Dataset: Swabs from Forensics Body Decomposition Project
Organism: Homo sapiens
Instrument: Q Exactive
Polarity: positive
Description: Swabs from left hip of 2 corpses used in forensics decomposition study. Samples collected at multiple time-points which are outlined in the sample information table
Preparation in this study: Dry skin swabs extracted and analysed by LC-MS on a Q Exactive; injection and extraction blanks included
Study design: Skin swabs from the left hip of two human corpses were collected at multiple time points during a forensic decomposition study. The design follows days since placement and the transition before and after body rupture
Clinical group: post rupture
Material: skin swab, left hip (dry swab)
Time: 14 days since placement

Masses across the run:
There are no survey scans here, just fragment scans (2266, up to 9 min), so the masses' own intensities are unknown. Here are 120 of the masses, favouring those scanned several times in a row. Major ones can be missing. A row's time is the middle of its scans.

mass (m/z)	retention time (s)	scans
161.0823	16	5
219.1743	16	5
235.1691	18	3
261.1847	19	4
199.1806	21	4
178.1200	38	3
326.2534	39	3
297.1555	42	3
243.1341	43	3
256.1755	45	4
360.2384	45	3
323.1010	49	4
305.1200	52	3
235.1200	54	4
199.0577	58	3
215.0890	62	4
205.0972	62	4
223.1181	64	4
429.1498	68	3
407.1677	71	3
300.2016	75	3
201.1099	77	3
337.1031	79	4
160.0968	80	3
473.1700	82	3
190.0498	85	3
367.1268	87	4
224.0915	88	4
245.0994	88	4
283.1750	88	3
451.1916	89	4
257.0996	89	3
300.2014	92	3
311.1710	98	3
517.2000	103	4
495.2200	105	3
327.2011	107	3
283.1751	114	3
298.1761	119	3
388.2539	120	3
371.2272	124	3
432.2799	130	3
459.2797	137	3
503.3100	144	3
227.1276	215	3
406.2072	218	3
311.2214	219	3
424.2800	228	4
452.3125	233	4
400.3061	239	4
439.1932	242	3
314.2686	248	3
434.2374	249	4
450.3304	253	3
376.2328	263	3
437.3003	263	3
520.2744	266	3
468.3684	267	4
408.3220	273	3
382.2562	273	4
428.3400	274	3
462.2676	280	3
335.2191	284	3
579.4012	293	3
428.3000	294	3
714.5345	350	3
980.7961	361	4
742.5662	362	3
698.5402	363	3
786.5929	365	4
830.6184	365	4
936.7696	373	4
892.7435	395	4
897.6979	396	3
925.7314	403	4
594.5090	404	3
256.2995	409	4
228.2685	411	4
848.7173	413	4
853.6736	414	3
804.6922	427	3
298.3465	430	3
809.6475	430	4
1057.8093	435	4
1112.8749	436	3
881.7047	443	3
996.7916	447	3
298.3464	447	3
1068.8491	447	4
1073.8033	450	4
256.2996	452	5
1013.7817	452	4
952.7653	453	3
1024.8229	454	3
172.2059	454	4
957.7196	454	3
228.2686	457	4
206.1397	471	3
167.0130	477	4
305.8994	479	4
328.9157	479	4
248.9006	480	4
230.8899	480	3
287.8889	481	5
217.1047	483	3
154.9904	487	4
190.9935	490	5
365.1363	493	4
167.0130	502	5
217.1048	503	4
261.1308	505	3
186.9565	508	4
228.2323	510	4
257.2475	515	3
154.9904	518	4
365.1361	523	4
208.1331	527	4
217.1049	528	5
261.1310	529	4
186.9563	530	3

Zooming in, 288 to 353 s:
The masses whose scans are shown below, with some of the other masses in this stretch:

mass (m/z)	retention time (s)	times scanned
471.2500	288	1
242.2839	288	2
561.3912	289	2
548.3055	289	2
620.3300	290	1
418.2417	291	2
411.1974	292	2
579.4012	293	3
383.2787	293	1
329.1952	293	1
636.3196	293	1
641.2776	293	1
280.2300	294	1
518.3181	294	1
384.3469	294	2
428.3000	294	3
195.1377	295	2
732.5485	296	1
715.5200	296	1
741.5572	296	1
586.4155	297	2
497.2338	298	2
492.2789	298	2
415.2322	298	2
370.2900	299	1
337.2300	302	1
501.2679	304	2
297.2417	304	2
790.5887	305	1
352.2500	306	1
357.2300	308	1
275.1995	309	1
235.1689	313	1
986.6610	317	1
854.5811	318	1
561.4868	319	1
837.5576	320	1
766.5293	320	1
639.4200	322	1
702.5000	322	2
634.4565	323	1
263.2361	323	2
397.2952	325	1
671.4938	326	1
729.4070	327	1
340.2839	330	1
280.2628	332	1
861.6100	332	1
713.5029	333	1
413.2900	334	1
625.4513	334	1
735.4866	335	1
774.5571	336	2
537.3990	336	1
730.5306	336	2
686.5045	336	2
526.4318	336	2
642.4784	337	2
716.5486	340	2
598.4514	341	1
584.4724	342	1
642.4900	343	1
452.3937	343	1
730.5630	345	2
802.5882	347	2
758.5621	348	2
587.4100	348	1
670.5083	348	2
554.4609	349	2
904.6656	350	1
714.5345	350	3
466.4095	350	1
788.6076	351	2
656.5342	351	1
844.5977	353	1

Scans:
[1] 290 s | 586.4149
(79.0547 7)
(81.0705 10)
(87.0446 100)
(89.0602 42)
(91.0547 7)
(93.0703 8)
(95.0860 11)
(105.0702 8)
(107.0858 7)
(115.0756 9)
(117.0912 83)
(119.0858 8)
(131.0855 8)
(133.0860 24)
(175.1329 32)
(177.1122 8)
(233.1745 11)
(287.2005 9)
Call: Tentative composition C28H60NO11+. Estimated probability 0.59.
Fragment ions:
m/z 287.2005 C19H27O2+
m/z 233.1745 C12H25O4+
m/z 177.1122 C8H17O4+
m/z 175.1329 C9H19O3+
m/z 131.0855 C10H11+
m/z 119.0858 C9H11+
m/z 117.0912 C6H13O2+
m/z 115.0756 C6H11O2+
m/z 107.0858 C8H11+
m/z 105.0702 C8H9+
m/z 95.0860 C7H11+
m/z 93.0703 C7H9+
m/z 91.0547 C7H7+
m/z 89.0602 C4H9O2+
m/z 87.0446 C4H7O2+
m/z 81.0705 C6H9+
m/z 79.0547 C6H7+

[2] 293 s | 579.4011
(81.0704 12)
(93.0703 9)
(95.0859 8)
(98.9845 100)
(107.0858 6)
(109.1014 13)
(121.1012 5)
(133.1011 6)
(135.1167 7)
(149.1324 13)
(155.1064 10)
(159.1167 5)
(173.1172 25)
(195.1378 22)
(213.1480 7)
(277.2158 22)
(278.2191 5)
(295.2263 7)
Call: Small ions: 159.1167 C12H15+, 149.1324 C11H17+, 135.1167 C10H15+, 121.1012 C9H13+, 109.1014 C8H13+, 107.0858 C8H11+, 95.0859 C7H11+, 93.0703 C7H9+, 81.0704 C6H9+. Ranked ion formulas (unconfirmed): C30H60O8P+, score 0.41.

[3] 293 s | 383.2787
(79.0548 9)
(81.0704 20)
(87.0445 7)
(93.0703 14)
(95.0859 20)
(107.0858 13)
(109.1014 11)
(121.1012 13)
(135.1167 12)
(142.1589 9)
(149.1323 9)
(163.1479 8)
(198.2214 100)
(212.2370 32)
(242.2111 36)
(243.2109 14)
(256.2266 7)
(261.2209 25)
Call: Composition C22H39O5+; not identified further.

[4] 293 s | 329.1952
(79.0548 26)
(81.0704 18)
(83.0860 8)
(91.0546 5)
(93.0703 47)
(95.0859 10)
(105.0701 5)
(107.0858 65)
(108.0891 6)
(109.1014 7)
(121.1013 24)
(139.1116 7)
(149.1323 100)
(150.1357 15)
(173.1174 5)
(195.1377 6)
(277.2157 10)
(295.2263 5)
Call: Ion C17H29O6+, likely [M+H]+ of C17H28O6; structure open. Estimated probability 0.86. Likely class: Carboxylic acids and derivatives.
Fragment ions:
m/z 195.1377 C12H19O2+
m/z 173.1174 C9H17O3+
m/z 149.1323 C11H17+
m/z 139.1116 C9H15O+
m/z 121.1013 C9H13+
m/z 109.1014 C8H13+
m/z 107.0858 C8H11+
m/z 105.0701 C8H9+
m/z 95.0859 C7H11+
m/z 93.0703 C7H9+
m/z 91.0546 C7H7+
m/z 83.0860 C6H11+
m/z 81.0704 C6H9+
m/z 79.0548 C6H7+

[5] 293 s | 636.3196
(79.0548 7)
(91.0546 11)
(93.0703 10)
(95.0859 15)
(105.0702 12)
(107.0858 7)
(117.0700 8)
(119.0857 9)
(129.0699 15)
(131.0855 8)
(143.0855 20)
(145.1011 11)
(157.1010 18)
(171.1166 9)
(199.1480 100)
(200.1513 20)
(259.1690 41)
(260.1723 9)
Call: Small ions: 171.1166 C13H15+, 157.1010 C12H13+, 145.1011 C11H13+, 143.0855 C11H11+, 131.0855 C10H11+, 129.0699 C10H9+, 119.0857 C9H11+, 117.0700 C9H9+, 107.0858 C8H11+, 105.0702 C8H9+, 95.0859 C7H11+, 93.0703 C7H9+, 91.0546 C7H7+, 79.0548 C6H7+.

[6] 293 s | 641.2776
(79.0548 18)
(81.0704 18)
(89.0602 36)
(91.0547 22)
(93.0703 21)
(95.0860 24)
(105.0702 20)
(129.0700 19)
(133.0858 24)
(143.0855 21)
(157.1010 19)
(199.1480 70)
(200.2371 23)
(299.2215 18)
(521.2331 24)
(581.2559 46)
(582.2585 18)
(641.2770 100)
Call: Precursor loses C2H4O2 to 581.2559. Small ions: 157.1010 C12H13+, 143.0855 C11H11+, 129.0700 C10H9+, 105.0702 C8H9+, 95.0860 C7H11+, 93.0703 C7H9+, 91.0547 C7H7+, 89.0602 C4H9O2+, 81.0704 C6H9+, 79.0548 C6H7+.

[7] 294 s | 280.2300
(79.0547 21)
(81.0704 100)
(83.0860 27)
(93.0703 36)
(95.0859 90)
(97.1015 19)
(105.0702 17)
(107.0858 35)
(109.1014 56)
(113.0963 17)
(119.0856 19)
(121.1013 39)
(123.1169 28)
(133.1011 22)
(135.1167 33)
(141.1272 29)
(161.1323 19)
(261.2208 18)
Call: Small ions: 79.0547 C6H7+.

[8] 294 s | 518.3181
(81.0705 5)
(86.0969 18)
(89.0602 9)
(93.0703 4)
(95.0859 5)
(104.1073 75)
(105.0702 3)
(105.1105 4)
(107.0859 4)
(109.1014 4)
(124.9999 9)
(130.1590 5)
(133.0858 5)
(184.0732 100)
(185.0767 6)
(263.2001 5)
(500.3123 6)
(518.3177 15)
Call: Small ions: 104.1073 C5H14NO+, 95.0859 C7H11+, 89.0602 C4H9O2+, 86.0969 C5H12N+.

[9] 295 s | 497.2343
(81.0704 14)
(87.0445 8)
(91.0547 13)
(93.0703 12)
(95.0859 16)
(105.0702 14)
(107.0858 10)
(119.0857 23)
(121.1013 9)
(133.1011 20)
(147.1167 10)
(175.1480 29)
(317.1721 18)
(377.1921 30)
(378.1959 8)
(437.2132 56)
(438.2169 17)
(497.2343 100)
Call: Ion C23H38NaO10+, likely [M+Na]+ of C23H38O10; structure open. Estimated probability 0.90. Likely class: Carboxylic acids and derivatives. This ion alone may not settle the call.
Fragment ions:
m/z 497.2343 precursor
m/z 437.2132 C21H34NaO8+ (C2H4O2 lost)
m/z 377.1921 C19H30NaO6+
m/z 317.1721 C17H26NaO4+
m/z 175.1480 C13H19+
m/z 147.1167 C11H15+
m/z 121.1013 C9H13+
m/z 119.0857 C9H11+
m/z 107.0858 C8H11+
m/z 105.0702 C8H9+
m/z 95.0859 C7H11+
m/z 93.0703 C7H9+
m/z 91.0547 C7H7+
m/z 87.0445 C4H7O2+
m/z 81.0704 C6H9+

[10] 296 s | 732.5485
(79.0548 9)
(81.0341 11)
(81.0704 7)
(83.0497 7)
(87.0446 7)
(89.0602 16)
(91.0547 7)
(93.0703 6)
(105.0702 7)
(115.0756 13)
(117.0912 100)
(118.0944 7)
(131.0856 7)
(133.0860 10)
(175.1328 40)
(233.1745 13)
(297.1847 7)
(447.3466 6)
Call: Tentatively PPG (12), CC(O)COC(C)COC(C)COC(C)COC(C)COC(C)COC(C)COC(C)COC(C)COC(C)COC(C)COC(C)CO (C36H74O13, [M+NH4]+). Estimated probability 0.66.
Ranked candidates for C36H74O13 [M+NH4]+:
0.66 PPG (12), CC(O)COC(C)COC(C)COC(C)COC(C)COC(C)COC(C)COC(C)COC(C)COC(C)COC(C)COC(C)CO
0.05 OCCCOCCCOCCCOCCCOCCCOCCCOCCCOCCCOCCCOCCCOCCCOCCCO
0.29 other
Fragment ions:
m/z 297.1847 C20H25O2+
m/z 233.1745 C12H25O4+
m/z 175.1328 C9H19O3+
m/z 131.0856 C10H11+
m/z 117.0912 C6H13O2+
m/z 115.0756 C6H11O2+
m/z 105.0702 C8H9+
m/z 93.0703 C7H9+
m/z 91.0547 C7H7+
m/z 89.0602 C4H9O2+
m/z 87.0446 C4H7O2+
m/z 83.0497 C5H7O+
m/z 81.0704 C6H9+
m/z 81.0341 C5H5O+
m/z 79.0548 C6H7+

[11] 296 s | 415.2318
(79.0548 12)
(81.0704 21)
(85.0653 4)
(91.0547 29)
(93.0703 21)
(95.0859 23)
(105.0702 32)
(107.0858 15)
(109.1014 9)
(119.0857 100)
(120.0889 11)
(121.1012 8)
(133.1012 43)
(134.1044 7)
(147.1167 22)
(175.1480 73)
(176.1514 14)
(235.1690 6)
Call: Ion C21H35O8+, likely [M+H]+ of C21H34O8; structure open. Estimated probability 0.88.
Ranked candidates for C21H34O8 [M+H]+:
0.11 CC(=O)OC(C)C=CC1=C(C)CC(OC2OC(CO)C(O)C(O)C2O)CC1(C)C (in silico)
0.89 other
Fragment ions:
m/z 235.1690 C15H23O2+
m/z 175.1480 C13H19+
m/z 147.1167 C11H15+
m/z 121.1012 C9H13+
m/z 119.0857 C9H11+
m/z 109.1014 C8H13+
m/z 107.0858 C8H11+
m/z 105.0702 C8H9+
m/z 95.0859 C7H11+
m/z 93.0703 C7H9+
m/z 91.0547 C7H7+
m/z 81.0704 C6H9+
m/z 79.0548 C6H7+

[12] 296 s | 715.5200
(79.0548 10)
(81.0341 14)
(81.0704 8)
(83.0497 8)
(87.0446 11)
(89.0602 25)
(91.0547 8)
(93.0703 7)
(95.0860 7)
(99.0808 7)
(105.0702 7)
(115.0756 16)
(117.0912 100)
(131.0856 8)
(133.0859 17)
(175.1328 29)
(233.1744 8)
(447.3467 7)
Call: Elutes with scan 10, and the two masses fit one molecule, C36H74O13, as [M+NH4]+ there and [M+H]+ here. Tentatively PPG (12), CC(O)COC(C)COC(C)COC(C)COC(C)COC(C)COC(C)COC(C)COC(C)COC(C)COC(C)COC(C)CO (C36H74O13, [M+H]+). Estimated probability 0.63. Likely class: Organooxygen compounds. This scan alone may not settle the call.
Ranked candidates for C36H74O13 [M+H]+:
0.63 PPG (12), CC(O)COC(C)COC(C)COC(C)COC(C)COC(C)COC(C)COC(C)COC(C)COC(C)COC(C)COC(C)CO
0.37 other
Fragment ions:
m/z 233.1744 C12H25O4+
m/z 175.1328 C9H19O3+
m/z 131.0856 C10H11+
m/z 117.0912 C6H13O2+
m/z 115.0756 C6H11O2+
m/z 105.0702 C8H9+
m/z 99.0808 C6H11O+
m/z 95.0860 C7H11+
m/z 93.0703 C7H9+
m/z 91.0547 C7H7+
m/z 89.0602 C4H9O2+
m/z 87.0446 C4H7O2+
m/z 83.0497 C5H7O+
m/z 81.0704 C6H9+
m/z 81.0341 C5H5O+
m/z 79.0548 C6H7+

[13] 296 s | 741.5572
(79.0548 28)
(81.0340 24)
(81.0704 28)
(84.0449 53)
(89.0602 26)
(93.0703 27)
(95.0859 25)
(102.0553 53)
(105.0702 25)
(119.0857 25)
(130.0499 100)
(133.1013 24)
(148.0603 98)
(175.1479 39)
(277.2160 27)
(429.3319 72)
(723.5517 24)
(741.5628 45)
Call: Small ions: 130.0499 C5H8NO3+, 119.0857 C9H11+, 105.0702 C8H9+, 102.0553 C4H8NO2+, 95.0859 C7H11+, 93.0703 C7H9+, 89.0602 C4H9O2+, 84.0449 C4H6NO+, 81.0704 C6H9+, 81.0340 C5H5O+, 79.0548 C6H7+.

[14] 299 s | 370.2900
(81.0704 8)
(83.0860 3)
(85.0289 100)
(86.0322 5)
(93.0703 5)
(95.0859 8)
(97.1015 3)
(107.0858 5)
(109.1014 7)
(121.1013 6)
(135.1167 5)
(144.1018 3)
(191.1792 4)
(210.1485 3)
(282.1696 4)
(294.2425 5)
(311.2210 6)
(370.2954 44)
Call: Small ions: 135.1167 C10H15+, 121.1013 C9H13+, 109.1014 C8H13+, 95.0859 C7H11+, 85.0289 C4H5O2+, 81.0704 C6H9+.

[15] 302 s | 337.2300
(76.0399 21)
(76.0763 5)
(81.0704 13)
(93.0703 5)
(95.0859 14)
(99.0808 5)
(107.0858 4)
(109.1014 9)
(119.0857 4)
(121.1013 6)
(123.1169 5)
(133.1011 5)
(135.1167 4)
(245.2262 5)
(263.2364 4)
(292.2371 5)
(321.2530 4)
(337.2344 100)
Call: Small ions: 135.1167 C10H15+, 123.1169 C9H15+, 121.1013 C9H13+, 119.0857 C9H11+, 109.1014 C8H13+, 107.0858 C8H11+, 99.0808 C6H11O+, 95.0859 C7H11+, 93.0703 C7H9+, 81.0704 C6H9+, 76.0763 C3H10NO+, 76.0399 C2H6NO2+.

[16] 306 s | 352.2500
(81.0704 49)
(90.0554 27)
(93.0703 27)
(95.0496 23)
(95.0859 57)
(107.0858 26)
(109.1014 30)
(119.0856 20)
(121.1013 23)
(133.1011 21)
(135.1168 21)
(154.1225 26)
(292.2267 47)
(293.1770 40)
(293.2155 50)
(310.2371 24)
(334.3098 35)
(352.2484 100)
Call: Tentatively the lipid FA 18:3;O amide of glycine (C20H33NO4, [M+H]+). Estimated probability 0.67.
Fragment ions:
m/z 352.2484 precursor
m/z 310.2371 C18H32NO3+ (C2H2O lost)
m/z 293.1770 C17H25O4+ (C3H9N lost)
m/z 292.2267 C18H30NO2+ (C2H4O2 lost)
m/z 154.1225 C9H16NO+
m/z 135.1168 C10H15+
m/z 121.1013 C9H13+
m/z 119.0856 C9H11+
m/z 109.1014 C8H13+
m/z 107.0858 C8H11+
m/z 95.0859 C7H11+
m/z 95.0496 C6H7O+
m/z 93.0703 C7H9+
m/z 90.0554 C3H8NO2+
m/z 81.0704 C6H9+

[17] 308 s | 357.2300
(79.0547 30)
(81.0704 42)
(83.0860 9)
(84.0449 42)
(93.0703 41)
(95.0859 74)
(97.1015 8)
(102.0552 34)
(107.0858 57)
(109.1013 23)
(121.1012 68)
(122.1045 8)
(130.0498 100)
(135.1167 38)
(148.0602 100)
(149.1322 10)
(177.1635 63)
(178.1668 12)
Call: Small ions: 149.1322 C11H17+, 135.1167 C10H15+, 130.0498 C5H8NO3+, 121.1012 C9H13+, 109.1013 C8H13+, 107.0858 C8H11+, 102.0552 C4H8NO2+, 97.1015 C7H13+, 95.0859 C7H11+, 93.0703 C7H9+, 84.0449 C4H6NO+, 83.0860 C6H11+, 81.0704 C6H9+, 79.0547 C6H7+.

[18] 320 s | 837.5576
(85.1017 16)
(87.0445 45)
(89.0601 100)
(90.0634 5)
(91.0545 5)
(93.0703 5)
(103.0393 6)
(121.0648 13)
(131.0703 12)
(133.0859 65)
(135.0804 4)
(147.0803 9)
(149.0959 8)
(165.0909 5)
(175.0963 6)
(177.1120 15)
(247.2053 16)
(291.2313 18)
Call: [M+H]+ of C43H80O15; a weak lead is CCCCCCCCCc1ccc(OCCOCCOCCOCCOCCOCCOCCOCCOCCOCCOCCOCCOCCOCCO)cc1 or something close to it. Estimated probability 0.51. Likely class: Phenol ethers.
Ranked candidates for C43H80O15 [M+H]+:
0.42 CCCCCCCCCc1ccc(OCCOCCOCCOCCOCCOCCOCCOCCOCCOCCOCCOCCOCCOCCO)cc1
0.03 CCC(C)CCC(CC)c1ccc(OCCOCCOCCOCCOCCOCCOCCOCCOCCOCCOCCOCCOCCOCCO)cc1
0.55 other
Fragment ions:
m/z 291.2313 C19H31O2+
m/z 247.2053 C17H27O+
m/z 177.1120 C8H17O4+
m/z 175.0963 C8H15O4+
m/z 165.0909 C10H13O2+
m/z 149.0959 C10H13O+
m/z 147.0803 C10H11O+
m/z 135.0804 C9H11O+
m/z 131.0703 C6H11O3+
m/z 121.0648 C8H9O+
m/z 103.0393 C4H7O3+
m/z 93.0703 C7H9+
m/z 91.0545 C7H7+
m/z 89.0601 C4H9O2+
m/z 87.0445 C4H7O2+
m/z 85.1017 C6H13+

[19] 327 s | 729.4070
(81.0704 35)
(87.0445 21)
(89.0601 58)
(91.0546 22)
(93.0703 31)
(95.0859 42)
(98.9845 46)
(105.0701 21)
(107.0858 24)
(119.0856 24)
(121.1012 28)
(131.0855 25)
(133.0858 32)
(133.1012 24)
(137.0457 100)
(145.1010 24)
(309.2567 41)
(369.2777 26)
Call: Small ions: 145.1010 C11H13+, 131.0855 C10H11+, 121.1012 C9H13+, 119.0856 C9H11+, 107.0858 C8H11+, 105.0701 C8H9+, 95.0859 C7H11+, 93.0703 C7H9+, 91.0546 C7H7+, 89.0601 C4H9O2+, 87.0445 C4H7O2+, 81.0704 C6H9+.

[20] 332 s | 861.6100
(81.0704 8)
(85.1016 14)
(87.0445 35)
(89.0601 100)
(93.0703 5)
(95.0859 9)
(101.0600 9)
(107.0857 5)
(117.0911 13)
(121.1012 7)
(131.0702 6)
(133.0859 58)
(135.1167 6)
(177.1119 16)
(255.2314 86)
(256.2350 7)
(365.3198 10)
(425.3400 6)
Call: Small ions: 135.1167 C10H15+, 121.1012 C9H13+, 107.0857 C8H11+, 101.0600 C5H9O2+, 95.0859 C7H11+, 93.0703 C7H9+, 89.0601 C4H9O2+, 87.0445 C4H7O2+, 85.1016 C6H13+, 81.0704 C6H9+.

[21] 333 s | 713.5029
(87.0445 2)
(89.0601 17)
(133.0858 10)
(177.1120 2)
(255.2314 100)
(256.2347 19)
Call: Likely CCCCCCCCCCCCCC(=O)OCCOCCOCCOCCOCCOCCOCCOCCOCCOCCOCCO or a close isomer (C36H72O13, [M+H]+). Estimated probability 0.72.
Fragment ions:
m/z 255.2314 C16H31O2+
m/z 89.0601 C4H9O2+

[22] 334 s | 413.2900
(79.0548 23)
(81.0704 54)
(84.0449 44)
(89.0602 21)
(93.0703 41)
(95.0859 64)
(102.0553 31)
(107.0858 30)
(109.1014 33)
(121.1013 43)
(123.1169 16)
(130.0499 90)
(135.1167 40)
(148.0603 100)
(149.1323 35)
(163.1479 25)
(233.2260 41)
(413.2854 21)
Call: Precursor loses C6H12O6 to 233.2260. Small ions: 163.1479 C12H19+, 149.1323 C11H17+, 135.1167 C10H15+, 130.0499 C5H8NO3+, 123.1169 C9H15+, 121.1013 C9H13+, 109.1014 C8H13+, 107.0858 C8H11+, 102.0553 C4H8NO2+, 95.0859 C7H11+, 93.0703 C7H9+, 89.0602 C4H9O2+, 84.0449 C4H6NO+, 81.0704 C6H9+, 79.0548 C6H7+.

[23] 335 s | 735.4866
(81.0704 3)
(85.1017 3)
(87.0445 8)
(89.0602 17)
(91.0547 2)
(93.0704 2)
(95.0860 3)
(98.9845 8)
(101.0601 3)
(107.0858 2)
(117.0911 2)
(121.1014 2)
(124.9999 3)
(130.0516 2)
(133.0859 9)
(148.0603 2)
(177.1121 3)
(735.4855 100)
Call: Appears at about the same time as scan 21, and the two masses fit one molecule, C36H72O13, as [M+H]+ there and [M+Na]+ here. [M+Na]+ of C36H72O13; a weak lead is CCCCCCCCCCCCCC(=O)OCCOCCOCCOCCOCCOCCOCCOCCOCCOCCOCCO or something close to it. Estimated probability 0.68. Likely class: Fatty Acyls. This ion alone may not settle the call.
Fragment ions:
m/z 735.4855 precursor
m/z 177.1121 C8H17O4+
m/z 121.1014 C9H13+
m/z 117.0911 C6H13O2+
m/z 107.0858 C8H11+
m/z 101.0601 C5H9O2+
m/z 95.0860 C7H11+
m/z 93.0704 C7H9+
m/z 91.0547 C7H7+
m/z 89.0602 C4H9O2+
m/z 87.0445 C4H7O2+
m/z 85.1017 C6H13+
m/z 81.0704 C6H9+

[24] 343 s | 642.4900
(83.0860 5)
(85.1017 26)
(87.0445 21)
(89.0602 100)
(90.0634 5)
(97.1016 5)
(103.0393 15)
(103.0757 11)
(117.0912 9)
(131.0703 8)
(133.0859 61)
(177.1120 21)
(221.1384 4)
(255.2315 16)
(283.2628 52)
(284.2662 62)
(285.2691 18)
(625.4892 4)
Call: Small ions: 103.0757 C5H11O2+, 103.0393 C4H7O3+, 97.1016 C7H13+, 89.0602 C4H9O2+, 87.0445 C4H7O2+, 85.1017 C6H13+.

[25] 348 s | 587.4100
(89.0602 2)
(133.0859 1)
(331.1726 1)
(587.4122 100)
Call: Tentative composition C30H60NaO9+. This ion alone may not settle the call. Estimated probability 0.71.
Fragment ions:
m/z 587.4122 precursor
m/z 331.1726 C14H28NaO7+
m/z 89.0602 C4H9O2+

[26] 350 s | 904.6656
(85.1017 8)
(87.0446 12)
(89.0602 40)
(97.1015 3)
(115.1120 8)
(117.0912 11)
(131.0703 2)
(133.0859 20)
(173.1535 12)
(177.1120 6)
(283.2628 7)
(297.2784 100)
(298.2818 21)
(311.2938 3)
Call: Small ions: 89.0602 C4H9O2+, 87.0446 C4H7O2+, 85.1017 C6H13+. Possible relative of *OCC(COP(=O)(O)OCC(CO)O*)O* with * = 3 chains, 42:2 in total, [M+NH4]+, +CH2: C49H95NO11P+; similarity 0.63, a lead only.

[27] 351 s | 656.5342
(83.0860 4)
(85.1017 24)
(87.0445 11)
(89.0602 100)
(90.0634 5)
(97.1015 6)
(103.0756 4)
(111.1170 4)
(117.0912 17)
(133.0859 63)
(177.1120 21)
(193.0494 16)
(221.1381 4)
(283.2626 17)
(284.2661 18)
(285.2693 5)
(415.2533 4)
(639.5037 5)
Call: [M+NH4]+ of C34H70O10; a weak lead is CCCCCCCCCCCCCCCCOCCOCCOCCOCCOCCOCCOCCOCCOCCO or something close to it. Estimated probability 0.64.
Fragment ions:
m/z 639.5037 C34H71O10+ (NH3 lost)
m/z 415.2533 C18H39O10+
m/z 283.2626 C18H35O2+
m/z 193.0494 C10H9O4+
m/z 117.0912 C6H13O2+
m/z 111.1170 C8H15+
m/z 103.0756 C5H11O2+
m/z 97.1015 C7H13+
m/z 87.0445 C4H7O2+
m/z 85.1017 C6H13+
m/z 83.0860 C6H11+

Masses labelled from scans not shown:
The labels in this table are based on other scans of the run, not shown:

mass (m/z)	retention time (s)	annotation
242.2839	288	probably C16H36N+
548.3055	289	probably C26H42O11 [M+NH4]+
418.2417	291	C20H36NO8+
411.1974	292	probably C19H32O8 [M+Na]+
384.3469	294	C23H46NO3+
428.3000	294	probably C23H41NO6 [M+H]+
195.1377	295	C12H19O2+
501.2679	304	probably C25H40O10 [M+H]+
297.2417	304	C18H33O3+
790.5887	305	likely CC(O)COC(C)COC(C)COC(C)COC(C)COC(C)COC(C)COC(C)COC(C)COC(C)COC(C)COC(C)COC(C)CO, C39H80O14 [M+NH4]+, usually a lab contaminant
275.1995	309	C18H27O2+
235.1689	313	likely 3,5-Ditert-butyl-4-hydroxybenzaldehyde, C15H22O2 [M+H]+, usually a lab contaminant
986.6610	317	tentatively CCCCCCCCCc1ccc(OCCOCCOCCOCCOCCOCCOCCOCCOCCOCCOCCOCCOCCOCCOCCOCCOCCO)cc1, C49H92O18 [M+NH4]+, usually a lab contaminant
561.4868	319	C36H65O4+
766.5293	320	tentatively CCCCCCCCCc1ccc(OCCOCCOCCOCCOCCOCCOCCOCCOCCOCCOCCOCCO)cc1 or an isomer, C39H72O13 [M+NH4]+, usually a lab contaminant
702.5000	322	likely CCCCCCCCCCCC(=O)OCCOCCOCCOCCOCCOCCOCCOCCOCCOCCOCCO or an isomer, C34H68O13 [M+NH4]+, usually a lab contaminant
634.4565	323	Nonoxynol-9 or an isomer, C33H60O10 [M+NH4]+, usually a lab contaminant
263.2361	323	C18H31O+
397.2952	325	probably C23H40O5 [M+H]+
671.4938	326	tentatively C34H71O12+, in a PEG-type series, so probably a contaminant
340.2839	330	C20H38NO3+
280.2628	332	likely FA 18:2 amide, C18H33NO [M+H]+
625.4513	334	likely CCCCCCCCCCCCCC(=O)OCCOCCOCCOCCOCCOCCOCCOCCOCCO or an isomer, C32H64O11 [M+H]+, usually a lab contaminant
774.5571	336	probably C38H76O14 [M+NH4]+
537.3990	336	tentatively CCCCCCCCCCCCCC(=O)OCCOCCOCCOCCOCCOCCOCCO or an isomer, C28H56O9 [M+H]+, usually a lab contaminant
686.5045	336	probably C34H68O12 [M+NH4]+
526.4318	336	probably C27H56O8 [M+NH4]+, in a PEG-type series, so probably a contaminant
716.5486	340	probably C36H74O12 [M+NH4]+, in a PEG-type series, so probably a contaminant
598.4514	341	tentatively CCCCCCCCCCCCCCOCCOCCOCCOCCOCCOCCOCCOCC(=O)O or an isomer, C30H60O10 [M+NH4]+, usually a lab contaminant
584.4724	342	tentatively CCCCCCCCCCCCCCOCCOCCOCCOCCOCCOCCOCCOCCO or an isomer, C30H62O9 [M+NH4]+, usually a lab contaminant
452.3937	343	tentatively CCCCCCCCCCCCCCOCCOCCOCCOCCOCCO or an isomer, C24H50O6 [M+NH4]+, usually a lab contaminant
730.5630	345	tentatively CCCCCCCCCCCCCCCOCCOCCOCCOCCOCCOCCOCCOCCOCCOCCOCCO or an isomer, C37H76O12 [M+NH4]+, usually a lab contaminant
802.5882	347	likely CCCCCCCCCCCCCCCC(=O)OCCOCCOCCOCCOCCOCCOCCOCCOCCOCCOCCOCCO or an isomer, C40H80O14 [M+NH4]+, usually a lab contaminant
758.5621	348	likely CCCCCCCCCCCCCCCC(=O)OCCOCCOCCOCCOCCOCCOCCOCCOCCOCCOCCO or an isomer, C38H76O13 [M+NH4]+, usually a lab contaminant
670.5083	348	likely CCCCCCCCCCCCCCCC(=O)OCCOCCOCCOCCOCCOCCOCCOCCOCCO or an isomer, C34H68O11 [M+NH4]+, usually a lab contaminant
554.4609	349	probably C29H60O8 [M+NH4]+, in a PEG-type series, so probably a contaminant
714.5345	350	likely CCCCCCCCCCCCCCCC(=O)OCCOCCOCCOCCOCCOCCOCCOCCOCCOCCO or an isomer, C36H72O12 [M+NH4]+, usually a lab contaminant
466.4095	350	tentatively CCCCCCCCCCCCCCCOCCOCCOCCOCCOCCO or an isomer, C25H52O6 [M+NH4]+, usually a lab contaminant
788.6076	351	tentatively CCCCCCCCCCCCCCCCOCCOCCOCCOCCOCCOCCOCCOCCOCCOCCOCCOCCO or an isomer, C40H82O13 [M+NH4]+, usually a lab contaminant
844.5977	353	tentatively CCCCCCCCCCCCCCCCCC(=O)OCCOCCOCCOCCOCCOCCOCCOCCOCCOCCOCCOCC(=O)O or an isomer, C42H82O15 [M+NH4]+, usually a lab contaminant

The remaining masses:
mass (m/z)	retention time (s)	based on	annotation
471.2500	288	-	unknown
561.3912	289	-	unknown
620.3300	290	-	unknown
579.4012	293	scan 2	unknown
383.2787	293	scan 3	probably C22H39O5+
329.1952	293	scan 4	probably C17H28O6 [M+H]+
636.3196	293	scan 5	unknown
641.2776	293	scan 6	unknown
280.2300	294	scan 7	unknown
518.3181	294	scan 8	unknown
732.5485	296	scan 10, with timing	probably [M+NH4]+ of the molecule that gives 715.5200 (tentatively PPG (12)), usually a lab contaminant
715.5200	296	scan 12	tentatively PPG (12), C36H74O13 [M+H]+, usually a lab contaminant
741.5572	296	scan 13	unknown
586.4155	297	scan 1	tentatively C28H60NO11+
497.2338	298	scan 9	probably C23H38O10 [M+Na]+
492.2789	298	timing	probably [M+NH4]+ of the molecule that gives 497.2338 (C23H38O10)
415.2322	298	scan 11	probably C21H34O8 [M+H]+
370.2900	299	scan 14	unknown
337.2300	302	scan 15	unknown
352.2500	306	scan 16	tentatively FA 18:3;O amide of glycine, C20H33NO4 [M+H]+
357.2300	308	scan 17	unknown
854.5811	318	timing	probably [M+NH4]+ of the molecule that gives 837.5576 (C43H80O15), usually a lab contaminant
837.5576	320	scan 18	tentatively CCCCCCCCCc1ccc(OCCOCCOCCOCCOCCOCCOCCOCCOCCOCCOCCOCCOCCOCCO)cc1 or an isomer, C43H80O15 [M+H]+, usually a lab contaminant
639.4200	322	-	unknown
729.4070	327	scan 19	unknown
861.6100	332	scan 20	unknown
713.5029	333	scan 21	likely CCCCCCCCCCCCCC(=O)OCCOCCOCCOCCOCCOCCOCCOCCOCCOCCOCCO or an isomer, C36H72O13 [M+H]+, usually a lab contaminant
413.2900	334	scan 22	unknown
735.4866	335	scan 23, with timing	probably [M+Na]+ of the molecule that gives 713.5029 (C36H72O13), usually a lab contaminant
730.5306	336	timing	probably [M+NH4]+ of the molecule that gives 713.5029 (C36H72O13), usually a lab contaminant
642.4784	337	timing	probably [M+NH4]+ of the molecule that gives 625.4513 (C32H64O11), usually a lab contaminant
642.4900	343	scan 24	unknown
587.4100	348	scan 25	tentatively C30H60NaO9+
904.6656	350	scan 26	unknown
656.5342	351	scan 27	tentatively CCCCCCCCCCCCCCCCOCCOCCOCCOCCOCCOCCOCCOCCOCCO or an isomer, C34H70O10 [M+NH4]+, usually a lab contaminant

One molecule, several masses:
- At 296 s, 2 masses probably come from one molecule, tentatively PPG (12) (C36H74O13), usually a lab contaminant: 715.5200 [M+H]+ and 732.5485 [M+NH4]+.
- At 298 s, 2 masses probably come from one molecule, C23H38O10: 497.2338 [M+Na]+ and 492.2789 [M+NH4]+.
- At 320 s, 2 masses probably come from one molecule, tentatively CCCCCCCCCc1ccc(OCCOCCOCCOCCOCCOCCOCCOCCOCCOCCOCCOCCOCCOCCO)cc1 or an isomer (C43H80O15), usually a lab contaminant: 837.5576 [M+H]+ and 854.5811 [M+NH4]+.
- At 333 s, 3 masses probably come from one molecule, likely CCCCCCCCCCCCCC(=O)OCCOCCOCCOCCOCCOCCOCCOCCOCCOCCOCCO or an isomer (C36H72O13), usually a lab contaminant: 713.5029 [M+H]+, 735.4866 [M+Na]+ and 730.5306 [M+NH4]+.
- At 334 s, 2 masses probably come from one molecule, likely CCCCCCCCCCCCCC(=O)OCCOCCOCCOCCOCCOCCOCCOCCOCCO or an isomer (C32H64O11), usually a lab contaminant: 625.4513 [M+H]+ and 642.4784 [M+NH4]+.